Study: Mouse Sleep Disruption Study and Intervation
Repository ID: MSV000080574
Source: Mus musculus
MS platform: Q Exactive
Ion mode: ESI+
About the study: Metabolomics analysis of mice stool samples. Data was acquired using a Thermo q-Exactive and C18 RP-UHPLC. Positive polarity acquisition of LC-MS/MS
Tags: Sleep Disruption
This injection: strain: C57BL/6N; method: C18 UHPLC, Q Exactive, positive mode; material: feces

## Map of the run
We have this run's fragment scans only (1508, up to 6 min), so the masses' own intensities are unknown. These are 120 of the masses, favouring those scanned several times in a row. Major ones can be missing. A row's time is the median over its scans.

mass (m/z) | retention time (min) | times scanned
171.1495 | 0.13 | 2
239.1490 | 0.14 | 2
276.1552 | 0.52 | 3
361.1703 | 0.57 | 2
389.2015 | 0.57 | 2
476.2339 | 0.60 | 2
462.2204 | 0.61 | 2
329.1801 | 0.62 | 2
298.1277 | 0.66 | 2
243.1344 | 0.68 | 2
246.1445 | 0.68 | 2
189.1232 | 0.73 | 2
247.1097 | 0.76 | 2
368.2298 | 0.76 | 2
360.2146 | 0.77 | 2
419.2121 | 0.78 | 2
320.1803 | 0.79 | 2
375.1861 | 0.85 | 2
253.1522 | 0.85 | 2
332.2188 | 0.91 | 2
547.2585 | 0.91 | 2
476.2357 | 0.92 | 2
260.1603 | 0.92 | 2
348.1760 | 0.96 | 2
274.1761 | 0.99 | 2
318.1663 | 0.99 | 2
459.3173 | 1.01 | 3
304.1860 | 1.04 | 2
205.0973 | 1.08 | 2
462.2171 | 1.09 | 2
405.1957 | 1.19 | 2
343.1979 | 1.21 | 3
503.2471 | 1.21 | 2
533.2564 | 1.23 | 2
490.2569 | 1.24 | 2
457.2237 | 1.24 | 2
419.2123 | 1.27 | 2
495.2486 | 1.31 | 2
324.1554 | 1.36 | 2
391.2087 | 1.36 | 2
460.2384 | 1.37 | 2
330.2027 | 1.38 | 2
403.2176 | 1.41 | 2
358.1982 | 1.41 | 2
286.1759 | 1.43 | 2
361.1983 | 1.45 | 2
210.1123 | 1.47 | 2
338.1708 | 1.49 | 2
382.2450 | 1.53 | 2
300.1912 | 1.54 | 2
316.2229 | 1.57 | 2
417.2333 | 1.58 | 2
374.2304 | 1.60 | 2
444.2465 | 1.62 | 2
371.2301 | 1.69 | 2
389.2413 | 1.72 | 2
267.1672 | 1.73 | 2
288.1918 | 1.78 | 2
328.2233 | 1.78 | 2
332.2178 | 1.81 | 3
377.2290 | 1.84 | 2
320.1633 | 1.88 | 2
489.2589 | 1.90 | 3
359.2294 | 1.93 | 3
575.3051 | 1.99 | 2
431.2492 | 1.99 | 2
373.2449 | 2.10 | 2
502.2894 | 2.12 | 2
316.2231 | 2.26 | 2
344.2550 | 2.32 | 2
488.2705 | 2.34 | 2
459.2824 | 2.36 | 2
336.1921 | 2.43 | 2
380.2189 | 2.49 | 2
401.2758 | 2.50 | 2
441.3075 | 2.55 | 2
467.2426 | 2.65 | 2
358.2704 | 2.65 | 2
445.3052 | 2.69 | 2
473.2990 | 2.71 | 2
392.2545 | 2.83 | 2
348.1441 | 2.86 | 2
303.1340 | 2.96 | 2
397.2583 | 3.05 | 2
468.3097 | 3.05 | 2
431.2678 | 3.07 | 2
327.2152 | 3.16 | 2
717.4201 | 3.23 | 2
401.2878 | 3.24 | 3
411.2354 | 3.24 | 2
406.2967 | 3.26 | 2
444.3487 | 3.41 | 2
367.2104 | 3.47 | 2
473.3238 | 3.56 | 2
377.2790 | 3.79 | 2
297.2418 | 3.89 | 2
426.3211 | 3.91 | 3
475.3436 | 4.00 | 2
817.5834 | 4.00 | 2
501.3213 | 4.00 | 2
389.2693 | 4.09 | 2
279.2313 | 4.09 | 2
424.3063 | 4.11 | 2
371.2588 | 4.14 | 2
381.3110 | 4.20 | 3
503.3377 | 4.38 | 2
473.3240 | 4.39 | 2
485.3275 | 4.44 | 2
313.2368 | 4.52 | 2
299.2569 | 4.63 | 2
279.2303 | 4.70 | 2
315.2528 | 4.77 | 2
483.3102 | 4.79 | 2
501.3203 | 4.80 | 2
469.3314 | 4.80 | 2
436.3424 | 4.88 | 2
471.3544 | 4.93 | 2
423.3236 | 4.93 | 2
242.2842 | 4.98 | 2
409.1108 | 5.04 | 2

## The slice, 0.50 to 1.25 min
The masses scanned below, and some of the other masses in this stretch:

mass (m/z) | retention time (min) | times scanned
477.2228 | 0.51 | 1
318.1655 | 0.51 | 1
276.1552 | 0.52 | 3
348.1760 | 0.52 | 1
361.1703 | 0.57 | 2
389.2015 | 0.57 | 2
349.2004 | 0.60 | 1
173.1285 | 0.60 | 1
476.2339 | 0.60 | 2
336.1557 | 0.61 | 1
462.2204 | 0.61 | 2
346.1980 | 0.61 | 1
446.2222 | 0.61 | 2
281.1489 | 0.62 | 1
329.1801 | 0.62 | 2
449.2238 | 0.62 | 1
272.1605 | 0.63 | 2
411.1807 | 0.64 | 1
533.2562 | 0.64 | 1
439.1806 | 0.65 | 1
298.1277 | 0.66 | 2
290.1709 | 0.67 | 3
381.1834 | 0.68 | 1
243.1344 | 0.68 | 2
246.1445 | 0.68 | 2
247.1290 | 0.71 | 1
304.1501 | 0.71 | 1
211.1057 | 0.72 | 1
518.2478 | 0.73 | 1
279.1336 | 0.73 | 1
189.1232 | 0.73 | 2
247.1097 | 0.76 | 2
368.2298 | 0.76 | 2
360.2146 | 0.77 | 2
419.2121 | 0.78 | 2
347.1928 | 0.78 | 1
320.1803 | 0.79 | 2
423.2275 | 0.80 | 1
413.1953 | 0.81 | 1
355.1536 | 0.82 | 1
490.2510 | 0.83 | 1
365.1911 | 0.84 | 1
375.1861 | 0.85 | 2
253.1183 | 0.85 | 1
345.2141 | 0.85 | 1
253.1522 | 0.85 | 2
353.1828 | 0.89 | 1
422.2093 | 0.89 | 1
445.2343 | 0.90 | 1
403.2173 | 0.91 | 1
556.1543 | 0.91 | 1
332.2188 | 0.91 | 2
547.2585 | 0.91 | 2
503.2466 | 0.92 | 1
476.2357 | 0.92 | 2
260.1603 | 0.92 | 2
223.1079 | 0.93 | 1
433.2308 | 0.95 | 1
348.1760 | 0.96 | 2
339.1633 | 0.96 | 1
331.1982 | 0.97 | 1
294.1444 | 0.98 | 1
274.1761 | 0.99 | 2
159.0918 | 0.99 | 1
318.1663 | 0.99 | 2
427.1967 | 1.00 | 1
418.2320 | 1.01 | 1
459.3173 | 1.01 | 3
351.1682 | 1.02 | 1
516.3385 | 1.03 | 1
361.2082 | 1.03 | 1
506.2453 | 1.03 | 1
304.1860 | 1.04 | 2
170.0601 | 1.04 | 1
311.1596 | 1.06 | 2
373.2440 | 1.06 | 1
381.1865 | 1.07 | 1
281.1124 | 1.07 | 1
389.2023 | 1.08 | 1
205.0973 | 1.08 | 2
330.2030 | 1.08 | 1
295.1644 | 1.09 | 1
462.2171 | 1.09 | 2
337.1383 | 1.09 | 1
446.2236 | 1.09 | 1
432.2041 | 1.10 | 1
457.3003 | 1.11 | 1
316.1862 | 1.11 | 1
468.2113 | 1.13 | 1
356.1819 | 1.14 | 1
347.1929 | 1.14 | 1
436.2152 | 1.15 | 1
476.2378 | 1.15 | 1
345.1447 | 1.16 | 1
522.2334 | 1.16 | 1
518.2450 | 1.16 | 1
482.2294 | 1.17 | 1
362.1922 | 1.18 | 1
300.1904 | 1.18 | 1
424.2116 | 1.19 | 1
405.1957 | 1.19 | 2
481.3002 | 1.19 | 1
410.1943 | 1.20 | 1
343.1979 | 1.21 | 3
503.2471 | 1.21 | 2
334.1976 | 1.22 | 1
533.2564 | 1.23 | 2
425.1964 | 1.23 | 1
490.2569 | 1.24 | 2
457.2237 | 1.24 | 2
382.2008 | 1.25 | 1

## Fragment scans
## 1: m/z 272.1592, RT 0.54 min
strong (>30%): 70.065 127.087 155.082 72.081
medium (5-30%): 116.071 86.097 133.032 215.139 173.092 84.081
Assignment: Tentatively Gly-Pro-Val, CC(C)C(NC(=O)C1CCCN1C(=O)CN)C(=O)O or a related isomer (C12H21N3O4, [M+H]+). (p = 0.64). Class: Polypeptides.
Fragment ions: 215.139 = C10H19N2O3+; 173.092 = C7H13N2O3+; 155.082 = C7H11N2O2+; 127.087 = C6H11N2O+; 116.071 = C5H10NO2+; 86.097 = C5H12N+; 84.081 = C5H10N+; 72.081 = C4H10N+; 70.065 = C4H8N+

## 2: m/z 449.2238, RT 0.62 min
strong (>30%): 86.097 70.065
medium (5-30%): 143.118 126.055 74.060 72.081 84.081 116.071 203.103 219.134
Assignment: Likely formula C18H32N4O9 ([M+H]+, ion C18H33N4O9+). This scan alone may not settle the call. (p = 0.92).
Fragment ions: 219.134 = C9H19N2O4+; 203.103 = C8H15N2O4+; 143.118 = C7H15N2O+; 126.055 = C6H8NO2+; 116.071 = C5H10NO2+; 86.097 = C5H12N+; 84.081 = C5H10N+; 74.060 = C3H8NO+; 72.081 = C4H10N+; 70.065 = C4H8N+

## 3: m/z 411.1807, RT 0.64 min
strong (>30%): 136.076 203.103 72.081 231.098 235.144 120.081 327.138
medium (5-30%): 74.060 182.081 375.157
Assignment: Low-mass fragments fit 74.060 C3H8NO+, 72.081 C4H10N+.

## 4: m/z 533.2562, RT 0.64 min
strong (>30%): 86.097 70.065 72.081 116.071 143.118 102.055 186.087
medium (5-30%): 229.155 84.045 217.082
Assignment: Low-mass fragments fit 116.071 C5H10NO2+, 102.055 C4H8NO2+, 86.097 C5H12N+, 84.045 C4H6NO+, 72.081 C4H10N+, 70.065 C4H8N+.

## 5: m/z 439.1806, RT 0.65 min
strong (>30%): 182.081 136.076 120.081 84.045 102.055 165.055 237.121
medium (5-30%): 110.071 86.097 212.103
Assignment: Likely formula C19H26N4O8 ([M+H]+, ion C19H27N4O8+). (p = 1.00).
Fragment ions: 212.103 = C9H14N3O3+; 182.081 = C9H12NO3+; 165.055 = C9H9O3+; 136.076 = C8H10NO+; 110.071 = C5H8N3+; 102.055 = C4H8NO2+; 86.097 = C5H12N+; 84.045 = C4H6NO+

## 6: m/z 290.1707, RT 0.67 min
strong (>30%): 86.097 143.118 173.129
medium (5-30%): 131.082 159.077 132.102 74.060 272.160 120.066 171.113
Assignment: Level 3: related to the [M+H]+ ion of Ser-Ile, CCC(C)C(NC(=O)C(N)CO)C(=O)O, with +C3H5NO (+71.0371 Da). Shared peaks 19, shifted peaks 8. That gives C12H23N3O5 ([M+H]+). Treat the relationship as a lead only.
Fragment ions: 272.160 = C12H22N3O4+; 173.129 = C8H17N2O2+; 171.113 = C8H15N2O2+; 159.077 = C6H11N2O3+; 143.118 = C7H15N2O+; 132.102 = C6H14NO2+; 131.082 = C5H11N2O2+; 86.097 = C5H12N+; 74.060 = C3H8NO+

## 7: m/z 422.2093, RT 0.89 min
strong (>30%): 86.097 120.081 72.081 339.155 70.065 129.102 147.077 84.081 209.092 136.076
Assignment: Low-mass fragments fit 86.097 C5H12N+, 84.081 C5H10N+, 72.081 C4H10N+, 70.065 C4H8N+.

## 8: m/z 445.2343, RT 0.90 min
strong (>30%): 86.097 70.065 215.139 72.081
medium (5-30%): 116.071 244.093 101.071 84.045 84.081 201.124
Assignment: Low-mass fragments fit 116.071 C5H10NO2+, 101.071 C4H9N2O+, 86.097 C5H12N+, 84.081 C5H10N+, 84.045 C4H6NO+, 72.081 C4H10N+, 70.065 C4H8N+. Tentative formulas, best first: C24H33N2O6+, score 0.15.

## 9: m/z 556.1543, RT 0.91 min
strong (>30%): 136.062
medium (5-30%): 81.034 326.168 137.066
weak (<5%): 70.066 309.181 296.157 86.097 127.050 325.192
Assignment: Likely formula C20H26N7O10P ([M+H]+, ion C20H27N7O10P+). (p = 0.94).
Candidates for C20H26N7O10P [M+H]+, with the chance of each: Cc1cn(C2CC(OP(=O)(O)OCC3OC(n4cnc5c(N)ncnc54)CC3O)C(CO)O2)c(=O)[nH]c1=O 0.47; Cc1cn(C2CC(O)C(COP(=O)(O)OC3CC(n4cnc5c(N)ncnc54)OC3CO)O2)c(=O)[nH]c1=O 0.10; Cc1cn(C2CC(OP(=O)(O)OC3CC(n4cnc5c(N)ncnc54)OC3CO)C(CO)O2)c(=O)[nH]c1=O (in silico) 0.03; none of these 0.40
Fragment ions: 136.062 = C5H6N5+; 81.034 = C5H5O+; 70.066 = C4H8N+

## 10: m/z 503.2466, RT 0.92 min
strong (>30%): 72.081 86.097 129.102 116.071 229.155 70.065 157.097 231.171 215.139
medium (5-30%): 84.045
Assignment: Likely formula C20H34N6O9 ([M+H]+, ion C20H35N6O9+). This scan alone may not settle the call. (p = 0.84).
Fragment ions: 231.171 = C11H23N2O3+; 229.155 = C11H21N2O3+; 215.139 = C10H19N2O3+; 157.097 = C7H13N2O2+; 129.102 = C6H13N2O+; 116.071 = C5H10NO2+; 86.097 = C5H12N+; 84.045 = C4H6NO+; 72.081 = C4H10N+; 70.065 = C4H8N+

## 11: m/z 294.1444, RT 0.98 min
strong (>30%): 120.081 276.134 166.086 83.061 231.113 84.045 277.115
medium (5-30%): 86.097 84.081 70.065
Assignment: Ion formula C14H20N3O4+; adduct and structure open. (p = 1.00). Class: Carboxylic acids and derivatives.
Fragment ions: 276.134 = C14H18N3O3+; 231.113 = C13H15N2O2+; 166.086 = C9H12NO2+; 86.097 = C5H12N+; 84.081 = C5H10N+; 84.045 = C4H6NO+; 83.061 = C4H7N2+; 70.065 = C4H8N+

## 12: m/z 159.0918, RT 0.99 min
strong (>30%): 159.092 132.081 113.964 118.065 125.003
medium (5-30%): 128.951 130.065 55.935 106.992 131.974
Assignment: Ion formula C10H11N2+; adduct and structure open.

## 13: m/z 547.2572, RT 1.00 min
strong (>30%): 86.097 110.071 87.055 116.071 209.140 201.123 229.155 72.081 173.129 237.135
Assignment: Low-mass fragments fit 116.071 C5H10NO2+, 87.055 C3H7N2O+, 86.097 C5H12N+, 72.081 C4H10N+. Tentative formulas, best first: C33H36N2NaO4+, score 0.48.

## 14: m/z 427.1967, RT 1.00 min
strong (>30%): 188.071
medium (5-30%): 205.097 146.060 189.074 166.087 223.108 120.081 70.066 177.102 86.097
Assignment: Low-mass fragments fit 86.097 C5H12N+, 70.066 C4H8N+. Tentative formulas, best first: C22H27N4O5+, score 0.30.

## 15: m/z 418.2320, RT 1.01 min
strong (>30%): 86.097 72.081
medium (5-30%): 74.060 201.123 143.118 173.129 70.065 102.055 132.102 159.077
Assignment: Ion formula probably C17H32N5O7+. This scan alone may not settle the call. (p = 0.65).
Fragment ions: 201.123 = C9H17N2O3+; 173.129 = C8H17N2O2+; 159.077 = C6H11N2O3+; 143.118 = C7H15N2O+; 132.102 = C6H14NO2+; 102.055 = C4H8NO2+; 86.097 = C5H12N+; 74.060 = C3H8NO+; 72.081 = C4H10N+; 70.065 = C4H8N+

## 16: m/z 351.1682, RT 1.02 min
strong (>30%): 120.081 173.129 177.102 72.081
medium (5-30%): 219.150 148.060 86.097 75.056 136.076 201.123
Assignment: Tentatively Gly-Gln-Phe, NCC(=O)NC(CCC(N)=O)C(=O)NC(Cc1ccccc1)C(=O)O or a related isomer (C16H22N4O5, [M+H]+). This scan alone may not settle the call. (p = 0.50).
Candidates for C16H22N4O5 [M+H]+, with the chance of each: Gly-Gln-Phe, NCC(=O)NC(CCC(N)=O)C(=O)NC(Cc1ccccc1)C(=O)O 0.33; Gly-Phe-Gln, NCC(=O)NC(Cc1ccccc1)C(=O)NC(CCC(N)=O)C(=O)O 0.03; none of these 0.64
Fragment ions: 219.150 = C13H19N2O+; 201.123 = C9H17N2O3+; 177.102 = C10H13N2O+; 173.129 = C8H17N2O2+; 148.060 = C5H10NO4+; 136.076 = C8H10NO+; 86.097 = C5H12N+; 75.056 = C2H7N2O+; 72.081 = C4H10N+

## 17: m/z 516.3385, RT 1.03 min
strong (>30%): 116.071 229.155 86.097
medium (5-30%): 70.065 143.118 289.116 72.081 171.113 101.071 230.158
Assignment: Low-mass fragments fit 116.071 C5H10NO2+, 101.071 C4H9N2O+, 86.097 C5H12N+, 72.081 C4H10N+, 70.065 C4H8N+.

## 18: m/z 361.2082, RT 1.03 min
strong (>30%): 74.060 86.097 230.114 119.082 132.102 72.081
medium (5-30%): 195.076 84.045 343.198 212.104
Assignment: Likely formula C15H28N4O6 ([M+H]+, ion C15H29N4O6+). (p = 0.97).
Candidates for C15H28N4O6 [M+H]+, with the chance of each: Thr-Gln-Leu, CC(C)CC(NC(=O)C(CCC(N)=O)NC(=O)C(N)C(C)O)C(=O)O 0.17; Thr-Gln-Ile, CCC(C)C(NC(=O)C(CCC(N)=O)NC(=O)C(N)C(C)O)C(=O)O 0.09; none of these 0.74
Fragment ions: 343.198 = C15H27N4O5+; 230.114 = C9H16N3O4+; 212.104 = C9H14N3O3+; 195.076 = C9H11N2O3+; 132.102 = C6H14NO2+; 119.082 = C4H11N2O2+; 86.097 = C5H12N+; 84.045 = C4H6NO+; 74.060 = C3H8NO+; 72.081 = C4H10N+

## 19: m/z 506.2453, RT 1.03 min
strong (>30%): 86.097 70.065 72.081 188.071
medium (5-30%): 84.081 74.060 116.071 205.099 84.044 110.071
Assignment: Low-mass fragments fit 116.071 C5H10NO2+, 86.097 C5H12N+, 84.081 C5H10N+, 84.044 C4H6NO+, 74.060 C3H8NO+, 72.081 C4H10N+, 70.065 C4H8N+.

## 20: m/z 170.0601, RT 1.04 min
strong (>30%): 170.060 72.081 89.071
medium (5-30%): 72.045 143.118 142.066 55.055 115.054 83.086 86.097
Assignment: Ion formula probably C11H8NO+. Another ion of the same compound would help confirm this.

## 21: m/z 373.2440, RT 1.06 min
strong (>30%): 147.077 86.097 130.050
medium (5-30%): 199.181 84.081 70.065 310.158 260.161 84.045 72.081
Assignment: Tentatively Ile-Ile-Gln, CCC(C)C(N)C(=O)NC(C(=O)NC(CCC(N)=O)C(=O)O)C(C)CC or a related isomer (C17H32N4O5, [M+H]+). (p = 0.52).
Candidates for C17H32N4O5 [M+H]+, with the chance of each: Ile-Ile-Gln, CCC(C)C(N)C(=O)NC(C(=O)NC(CCC(N)=O)C(=O)O)C(C)CC 0.12; Ile-Leu-Gln, CCC(C)C(N)C(=O)NC(CC(C)C)C(=O)NC(CCC(N)=O)C(=O)O 0.04; Leu-Leu-Gln, CC(C)CC(N)C(=O)NC(CC(C)C)C(=O)NC(CCC(N)=O)C(=O)O 0.03; none of these 0.81
Fragment ions: 260.161 = C11H22N3O4+; 199.181 = C11H23N2O+; 147.077 = C5H11N2O3+; 130.050 = C5H8NO3+; 86.097 = C5H12N+; 84.081 = C5H10N+; 84.045 = C4H6NO+; 72.081 = C4H10N+; 70.065 = C4H8N+

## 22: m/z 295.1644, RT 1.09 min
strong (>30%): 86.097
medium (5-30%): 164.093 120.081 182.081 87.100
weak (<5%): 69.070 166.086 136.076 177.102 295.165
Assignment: Likely formula C15H22N2O4 ([M+H]+, ion C15H23N2O4+). (p = 0.99). Class: Carboxylic acids and derivatives.
Candidates for C15H22N2O4 [M+H]+, with the chance of each: Ile-Tyr, CCC(C)C(N)C(=O)NC(Cc1ccc(O)cc1)C(=O)O 0.27; H-Leu-Tyr-OH, CC(C)CC(N)C(=O)NC(Cc1ccc(O)cc1)C(=O)O 0.11; none of these 0.62
Fragment ions: 295.165 = precursor; 182.081 = C9H12NO3+; 166.086 = C9H12NO2+; 86.097 = C5H12N+; 69.070 = C5H9+

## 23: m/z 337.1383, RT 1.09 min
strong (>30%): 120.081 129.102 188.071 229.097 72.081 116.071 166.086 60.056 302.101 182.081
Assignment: Likely formula C16H20N2O6 ([M+H]+, ion C16H21N2O6+). This scan alone may not settle the call. (p = 0.71).
Fragment ions: 229.097 = C13H13N2O2+; 188.071 = C11H10NO2+; 182.081 = C9H12NO3+; 166.086 = C9H12NO2+; 129.102 = C6H13N2O+; 116.071 = C5H10NO2+; 72.081 = C4H10N+

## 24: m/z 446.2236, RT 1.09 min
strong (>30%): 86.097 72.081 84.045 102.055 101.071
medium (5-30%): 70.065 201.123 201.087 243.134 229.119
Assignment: Ion formula probably C18H32N5O8+. Another ion of the same compound would help confirm this. (p = 0.89).
Fragment ions: 243.134 = C11H19N2O4+; 229.119 = C10H17N2O4+; 201.123 = C9H17N2O3+; 201.087 = C8H13N2O4+; 102.055 = C4H8NO2+; 101.071 = C4H9N2O+; 86.097 = C5H12N+; 84.045 = C4H6NO+; 72.081 = C4H10N+; 70.065 = C4H8N+

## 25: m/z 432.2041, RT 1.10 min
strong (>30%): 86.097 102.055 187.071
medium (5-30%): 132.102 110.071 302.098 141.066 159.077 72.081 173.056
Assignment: Low-mass fragments fit 173.056 C6H9N2O4+, 141.066 C6H9N2O2+, 102.055 C4H8NO2+, 86.097 C5H12N+, 72.081 C4H10N+.

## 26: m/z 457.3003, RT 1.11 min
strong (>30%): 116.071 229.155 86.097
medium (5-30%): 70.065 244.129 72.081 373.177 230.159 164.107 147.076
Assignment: Ion formula C22H41N4O6+; adduct and structure open. (p = 0.99). Class: Carboxylic acids and derivatives.
Fragment ions: 244.129 = C10H18N3O4+; 229.155 = C11H21N2O3+; 164.107 = C10H14NO+; 147.076 = C5H11N2O3+; 116.071 = C5H10NO2+; 86.097 = C5H12N+; 72.081 = C4H10N+; 70.065 = C4H8N+

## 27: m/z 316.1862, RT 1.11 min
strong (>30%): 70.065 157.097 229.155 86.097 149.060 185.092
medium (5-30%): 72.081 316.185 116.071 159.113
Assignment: Tentatively Ser-Pro-Ile, CCC(C)C(NC(=O)C1CCCN1C(=O)C(N)CO)C(=O)O or a related isomer (C14H25N3O5, [M+H]+). (p = 0.52).
Fragment ions: 316.185 = precursor; 229.155 = C11H21N2O3+; 185.092 = C8H13N2O3+; 159.113 = C7H15N2O2+; 157.097 = C7H13N2O2+; 149.060 = C9H9O2+; 116.071 = C5H10NO2+; 86.097 = C5H12N+; 72.081 = C4H10N+; 70.065 = C4H8N+

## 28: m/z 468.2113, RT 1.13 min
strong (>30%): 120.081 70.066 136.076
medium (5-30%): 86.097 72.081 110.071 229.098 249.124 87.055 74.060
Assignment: Ion formula probably C20H30N5O8+. (p = 0.52).
Fragment ions: 249.124 = C13H17N2O3+; 229.098 = C13H13N2O2+; 136.076 = C8H10NO+; 110.071 = C5H8N3+; 87.055 = C3H7N2O+; 86.097 = C5H12N+; 74.060 = C3H8NO+; 72.081 = C4H10N+; 70.066 = C4H8N+

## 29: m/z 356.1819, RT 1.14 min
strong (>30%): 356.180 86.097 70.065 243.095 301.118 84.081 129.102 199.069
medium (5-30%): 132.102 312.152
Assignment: Likely formula C14H27N3O6 ([M+Na]+, ion C14H27N3NaO6+). (p = 0.92).
Fragment ions: 356.180 = precursor; 312.152 = C12H23N3NaO5+; 243.095 = C8H16N2NaO5+; 199.069 = C6H12N2NaO4+; 132.102 = C6H14NO2+; 129.102 = C6H13N2O+; 86.097 = C5H12N+; 84.081 = C5H10N+; 70.065 = C4H8N+

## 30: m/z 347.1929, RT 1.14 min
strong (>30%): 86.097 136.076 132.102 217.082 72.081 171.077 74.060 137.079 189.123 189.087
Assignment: Likely formula C14H26N4O6 ([M+H]+, ion C14H27N4O6+). (p = 0.80).
Fragment ions: 217.082 = C8H13N2O5+; 189.123 = C8H17N2O3+; 189.087 = C7H13N2O4+; 171.077 = C7H11N2O3+; 136.076 = C8H10NO+; 132.102 = C6H14NO2+; 86.097 = C5H12N+; 74.060 = C3H8NO+; 72.081 = C4H10N+

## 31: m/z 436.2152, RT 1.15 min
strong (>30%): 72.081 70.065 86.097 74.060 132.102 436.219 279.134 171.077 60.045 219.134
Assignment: Low-mass fragments fit 86.097 C5H12N+, 74.060 C3H8NO+, 72.081 C4H10N+, 70.065 C4H8N+, 60.045 C2H6NO+.

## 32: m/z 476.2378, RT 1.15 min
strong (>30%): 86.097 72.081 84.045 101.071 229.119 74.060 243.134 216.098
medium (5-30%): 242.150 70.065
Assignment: Likely formula C19H33N5O9 ([M+H]+, ion C19H34N5O9+). This scan alone may not settle the call. (p = 0.71).
Fragment ions: 243.134 = C11H19N2O4+; 242.150 = C11H20N3O3+; 229.119 = C10H17N2O4+; 216.098 = C8H14N3O4+; 101.071 = C4H9N2O+; 86.097 = C5H12N+; 84.045 = C4H6NO+; 74.060 = C3H8NO+; 72.081 = C4H10N+; 70.065 = C4H8N+

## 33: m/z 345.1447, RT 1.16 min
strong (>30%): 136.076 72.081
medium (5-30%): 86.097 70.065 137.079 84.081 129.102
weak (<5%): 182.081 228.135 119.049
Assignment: [M+H]+ of C18H20N2O5; probably Tyr-Tyr, NC(Cc1ccc(O)cc1)C(=O)NC(Cc1ccc(O)cc1)C(=O)O or a near isomer. (p = 0.89). Class: Carboxylic acids and derivatives.
Fragment ions: 182.081 = C9H12NO3+; 136.076 = C8H10NO+; 129.102 = C6H13N2O+; 119.049 = C8H7O+; 86.097 = C5H12N+; 84.081 = C5H10N+; 72.081 = C4H10N+; 70.065 = C4H8N+

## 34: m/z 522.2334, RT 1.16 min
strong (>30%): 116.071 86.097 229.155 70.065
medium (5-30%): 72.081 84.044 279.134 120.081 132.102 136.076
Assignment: Low-mass fragments fit 116.071 C5H10NO2+, 86.097 C5H12N+, 84.044 C4H6NO+, 72.081 C4H10N+, 70.065 C4H8N+.

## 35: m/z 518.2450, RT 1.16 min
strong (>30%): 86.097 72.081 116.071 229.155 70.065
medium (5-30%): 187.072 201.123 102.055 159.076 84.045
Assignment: Likely formula C21H35N5O10 ([M+H]+, ion C21H36N5O10+). This scan alone may not settle the call. (p = 0.91).
Fragment ions: 229.155 = C11H21N2O3+; 201.123 = C9H17N2O3+; 187.072 = C7H11N2O4+; 159.076 = C6H11N2O3+; 116.071 = C5H10NO2+; 102.055 = C4H8NO2+; 86.097 = C5H12N+; 84.045 = C4H6NO+; 72.081 = C4H10N+; 70.065 = C4H8N+

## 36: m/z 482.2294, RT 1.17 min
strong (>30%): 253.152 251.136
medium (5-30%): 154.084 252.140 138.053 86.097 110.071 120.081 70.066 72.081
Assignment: Low-mass fragments fit 86.097 C5H12N+, 72.081 C4H10N+, 70.066 C4H8N+.

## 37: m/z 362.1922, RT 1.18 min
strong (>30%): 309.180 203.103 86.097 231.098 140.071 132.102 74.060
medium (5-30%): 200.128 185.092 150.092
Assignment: Likely formula C15H27N3O7 ([M+H]+, ion C15H28N3O7+). (p = 0.98).
Candidates for C15H27N3O7 [M+H]+, with the chance of each: Thr-Glu-Leu, CC(C)CC(NC(=O)C(CCC(=O)O)NC(=O)C(N)C(C)O)C(=O)O 0.06; Thr-Glu-Ile, CCC(C)C(NC(=O)C(CCC(=O)O)NC(=O)C(N)C(C)O)C(=O)O 0.05; none of these 0.89
Fragment ions: 231.098 = C9H15N2O5+; 203.103 = C8H15N2O4+; 200.128 = C10H18NO3+; 185.092 = C8H13N2O3+; 150.092 = C9H12NO+; 140.071 = C7H10NO2+; 132.102 = C6H14NO2+; 86.097 = C5H12N+; 74.060 = C3H8NO+

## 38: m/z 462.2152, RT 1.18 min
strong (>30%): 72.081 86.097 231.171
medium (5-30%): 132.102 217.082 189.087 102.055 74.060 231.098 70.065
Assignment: Ion formula probably C24H32NO8+. The call may need more than this one scan. (p = 0.55).
Fragment ions: 132.102 = C6H14NO2+; 102.055 = C4H8NO2+; 86.097 = C5H12N+; 74.060 = C3H8NO+; 72.081 = C4H10N+; 70.065 = C4H8N+

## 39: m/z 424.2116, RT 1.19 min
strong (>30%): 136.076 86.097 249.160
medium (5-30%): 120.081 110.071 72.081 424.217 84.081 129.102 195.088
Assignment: Low-mass fragments fit 86.097 C5H12N+, 84.081 C5H10N+, 72.081 C4H10N+.

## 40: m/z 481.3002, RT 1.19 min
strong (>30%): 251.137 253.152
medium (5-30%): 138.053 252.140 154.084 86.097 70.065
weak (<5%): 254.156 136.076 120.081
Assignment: Low-mass fragments fit 86.097 C5H12N+, 70.065 C4H8N+.

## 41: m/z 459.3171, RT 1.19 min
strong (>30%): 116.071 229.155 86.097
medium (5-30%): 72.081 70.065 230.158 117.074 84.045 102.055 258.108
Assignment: Low-mass fragments fit 116.071 C5H10NO2+, 102.055 C4H8NO2+, 86.097 C5H12N+, 84.045 C4H6NO+, 72.081 C4H10N+, 70.065 C4H8N+. Tentative formulas, best first: C22H43N4O6+, score 0.11.

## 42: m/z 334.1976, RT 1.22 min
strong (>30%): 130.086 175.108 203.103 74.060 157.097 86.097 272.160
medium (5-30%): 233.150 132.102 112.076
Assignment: Comes out with scan 29, and the two masses fit one molecule, C14H27N3O6, as [M+Na]+ there and [M+H]+ here. Tentatively Thr-Thr-Leu, CC(C)CC(NC(=O)C(NC(=O)C(N)C(C)O)C(C)O)C(=O)O or a related isomer (C14H27N3O6, [M+H]+). (p = 0.51). Class: Polypeptides.
Candidates for C14H27N3O6 [M+H]+, with the chance of each: Thr-Thr-Leu, CC(C)CC(NC(=O)C(NC(=O)C(N)C(C)O)C(C)O)C(=O)O 0.15; Thr-Thr-Ile, CCC(C)C(NC(=O)C(NC(=O)C(N)C(C)O)C(C)O)C(=O)O 0.11; none of these 0.74
Fragment ions: 272.160 = C12H22N3O4+; 233.150 = C10H21N2O4+; 203.103 = C8H15N2O4+; 175.108 = C7H15N2O3+; 157.097 = C7H13N2O2+; 132.102 = C6H14NO2+; 130.086 = C6H12NO2+; 112.076 = C6H10NO+; 86.097 = C5H12N+; 74.060 = C3H8NO+

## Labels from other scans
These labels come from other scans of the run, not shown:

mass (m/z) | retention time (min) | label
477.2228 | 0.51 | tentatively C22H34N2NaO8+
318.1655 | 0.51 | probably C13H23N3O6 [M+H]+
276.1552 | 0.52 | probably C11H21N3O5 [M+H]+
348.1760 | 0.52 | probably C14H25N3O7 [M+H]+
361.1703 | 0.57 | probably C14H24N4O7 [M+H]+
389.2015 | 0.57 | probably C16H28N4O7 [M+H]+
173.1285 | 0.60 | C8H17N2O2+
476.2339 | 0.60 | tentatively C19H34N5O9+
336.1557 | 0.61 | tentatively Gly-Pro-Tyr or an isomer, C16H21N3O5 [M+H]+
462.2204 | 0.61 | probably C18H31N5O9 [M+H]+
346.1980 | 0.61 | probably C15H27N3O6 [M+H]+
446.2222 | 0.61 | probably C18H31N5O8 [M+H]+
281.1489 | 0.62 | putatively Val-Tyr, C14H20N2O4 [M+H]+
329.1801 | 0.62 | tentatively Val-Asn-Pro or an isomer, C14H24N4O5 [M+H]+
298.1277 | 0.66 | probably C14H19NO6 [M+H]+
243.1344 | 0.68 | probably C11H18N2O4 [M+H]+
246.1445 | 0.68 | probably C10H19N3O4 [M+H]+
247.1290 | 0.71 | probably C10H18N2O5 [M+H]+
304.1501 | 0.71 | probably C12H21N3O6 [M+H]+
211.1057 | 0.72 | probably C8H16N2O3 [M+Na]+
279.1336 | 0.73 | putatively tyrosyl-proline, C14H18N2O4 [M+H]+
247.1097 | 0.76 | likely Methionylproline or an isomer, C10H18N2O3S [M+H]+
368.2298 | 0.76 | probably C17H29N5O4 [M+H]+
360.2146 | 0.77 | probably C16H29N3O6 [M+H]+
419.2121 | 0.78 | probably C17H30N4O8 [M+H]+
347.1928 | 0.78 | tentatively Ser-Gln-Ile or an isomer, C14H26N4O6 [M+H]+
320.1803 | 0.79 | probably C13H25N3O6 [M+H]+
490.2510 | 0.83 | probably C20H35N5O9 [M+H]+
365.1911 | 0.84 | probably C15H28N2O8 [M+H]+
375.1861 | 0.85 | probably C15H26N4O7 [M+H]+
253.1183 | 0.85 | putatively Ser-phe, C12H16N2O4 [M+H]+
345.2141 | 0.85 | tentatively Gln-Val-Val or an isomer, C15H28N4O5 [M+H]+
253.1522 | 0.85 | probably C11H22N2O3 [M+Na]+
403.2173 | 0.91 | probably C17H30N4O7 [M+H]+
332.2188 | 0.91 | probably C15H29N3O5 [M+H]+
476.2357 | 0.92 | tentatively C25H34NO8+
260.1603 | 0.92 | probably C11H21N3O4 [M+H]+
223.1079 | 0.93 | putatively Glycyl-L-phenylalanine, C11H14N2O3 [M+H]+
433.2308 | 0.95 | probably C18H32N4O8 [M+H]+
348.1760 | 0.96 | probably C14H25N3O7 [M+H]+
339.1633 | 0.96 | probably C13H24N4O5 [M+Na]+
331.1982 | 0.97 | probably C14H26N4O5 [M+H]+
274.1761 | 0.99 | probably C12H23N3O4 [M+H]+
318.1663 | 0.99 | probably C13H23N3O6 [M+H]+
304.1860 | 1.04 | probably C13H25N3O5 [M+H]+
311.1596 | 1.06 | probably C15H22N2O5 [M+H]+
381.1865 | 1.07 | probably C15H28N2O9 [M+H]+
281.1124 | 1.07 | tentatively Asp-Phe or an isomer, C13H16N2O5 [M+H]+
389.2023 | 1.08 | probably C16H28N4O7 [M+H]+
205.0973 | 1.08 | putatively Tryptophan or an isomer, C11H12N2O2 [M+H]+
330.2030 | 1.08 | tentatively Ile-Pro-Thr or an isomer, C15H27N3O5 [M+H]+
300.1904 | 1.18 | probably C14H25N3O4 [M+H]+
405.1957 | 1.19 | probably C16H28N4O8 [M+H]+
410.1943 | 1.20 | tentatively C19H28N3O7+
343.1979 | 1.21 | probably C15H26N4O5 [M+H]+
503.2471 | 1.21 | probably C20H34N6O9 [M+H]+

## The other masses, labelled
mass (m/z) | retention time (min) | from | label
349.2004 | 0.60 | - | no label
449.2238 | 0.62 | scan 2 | probably C18H32N4O9 [M+H]+
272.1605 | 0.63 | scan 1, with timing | tentatively Gly-Pro-Val or an isomer, C12H21N3O4 [M+H]+, though it may just be [M+H-H2O]+ of the molecule that gives 290.1709 (C12H23N3O5)
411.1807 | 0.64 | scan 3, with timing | probably [M+Na]+ of the molecule that gives 389.2015 (C16H28N4O7)
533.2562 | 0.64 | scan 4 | no label
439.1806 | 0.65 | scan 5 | probably C19H26N4O8 [M+H]+
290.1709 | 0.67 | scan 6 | probably C12H23N3O5 [M+H]+
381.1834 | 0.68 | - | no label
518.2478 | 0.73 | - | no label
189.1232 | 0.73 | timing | probably [M+H]+ of the molecule that gives 211.1057 (C8H16N2O3)
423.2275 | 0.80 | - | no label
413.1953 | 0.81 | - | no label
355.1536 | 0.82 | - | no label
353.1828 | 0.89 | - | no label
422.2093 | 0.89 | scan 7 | no label
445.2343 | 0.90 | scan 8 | no label
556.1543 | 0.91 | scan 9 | probably C20H26N7O10P [M+H]+
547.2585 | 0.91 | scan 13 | no label
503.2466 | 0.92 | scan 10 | probably C20H34N6O9 [M+H]+
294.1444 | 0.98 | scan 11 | C14H20N3O4+
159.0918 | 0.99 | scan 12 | probably C10H11N2+
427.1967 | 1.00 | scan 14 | no label
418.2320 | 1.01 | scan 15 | tentatively C17H32N5O7+
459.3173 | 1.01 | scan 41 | no label
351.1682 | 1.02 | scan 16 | tentatively Gly-Gln-Phe or an isomer, C16H22N4O5 [M+H]+
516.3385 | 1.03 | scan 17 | no label
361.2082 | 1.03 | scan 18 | probably C15H28N4O6 [M+H]+
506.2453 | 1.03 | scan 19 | no label
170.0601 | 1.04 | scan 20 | tentatively C11H8NO+
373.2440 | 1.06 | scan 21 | tentatively Ile-Ile-Gln or an isomer, C17H32N4O5 [M+H]+
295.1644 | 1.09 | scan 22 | probably C15H22N2O4 [M+H]+
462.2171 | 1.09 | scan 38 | tentatively C24H32NO8+
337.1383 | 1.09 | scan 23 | probably C16H20N2O6 [M+H]+
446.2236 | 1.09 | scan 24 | tentatively C18H32N5O8+
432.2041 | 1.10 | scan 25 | no label
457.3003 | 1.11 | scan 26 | C22H41N4O6+
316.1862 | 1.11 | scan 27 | tentatively Ser-Pro-Ile or an isomer, C14H25N3O5 [M+H]+
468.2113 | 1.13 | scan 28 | tentatively C20H30N5O8+
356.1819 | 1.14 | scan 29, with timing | probably [M+Na]+ of the molecule that gives 334.1976 (tentatively Thr-Thr-Leu or an isomer)
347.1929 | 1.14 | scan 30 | probably C14H26N4O6 [M+H]+
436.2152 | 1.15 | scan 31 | no label
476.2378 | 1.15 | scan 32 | probably C19H33N5O9 [M+H]+
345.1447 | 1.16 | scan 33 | likely Tyr-Tyr or an isomer, C18H20N2O5 [M+H]+
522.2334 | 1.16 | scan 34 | no label
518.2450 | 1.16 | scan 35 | probably C21H35N5O10 [M+H]+
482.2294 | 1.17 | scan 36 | no label
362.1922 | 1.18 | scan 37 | probably C15H27N3O7 [M+H]+
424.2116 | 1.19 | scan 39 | no label
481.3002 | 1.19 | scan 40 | no label
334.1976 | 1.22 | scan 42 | tentatively Thr-Thr-Leu or an isomer, C14H27N3O6 [M+H]+
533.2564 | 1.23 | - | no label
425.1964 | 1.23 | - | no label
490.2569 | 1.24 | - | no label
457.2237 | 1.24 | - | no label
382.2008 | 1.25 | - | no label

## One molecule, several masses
- At 0.57 min, 2 masses probably come from one molecule, C16H28N4O7: 389.2015 [M+H]+ and 411.1807 [M+Na]+.
- At 0.72 min, 2 masses probably come from one molecule, C8H16N2O3: 211.1057 [M+Na]+ and 189.1232 [M+H]+.
- At 1.22 min, 2 masses probably come from one molecule, tentatively Thr-Thr-Leu or an isomer (C14H27N3O6): 334.1976 [M+H]+ and 356.1819 [M+Na]+.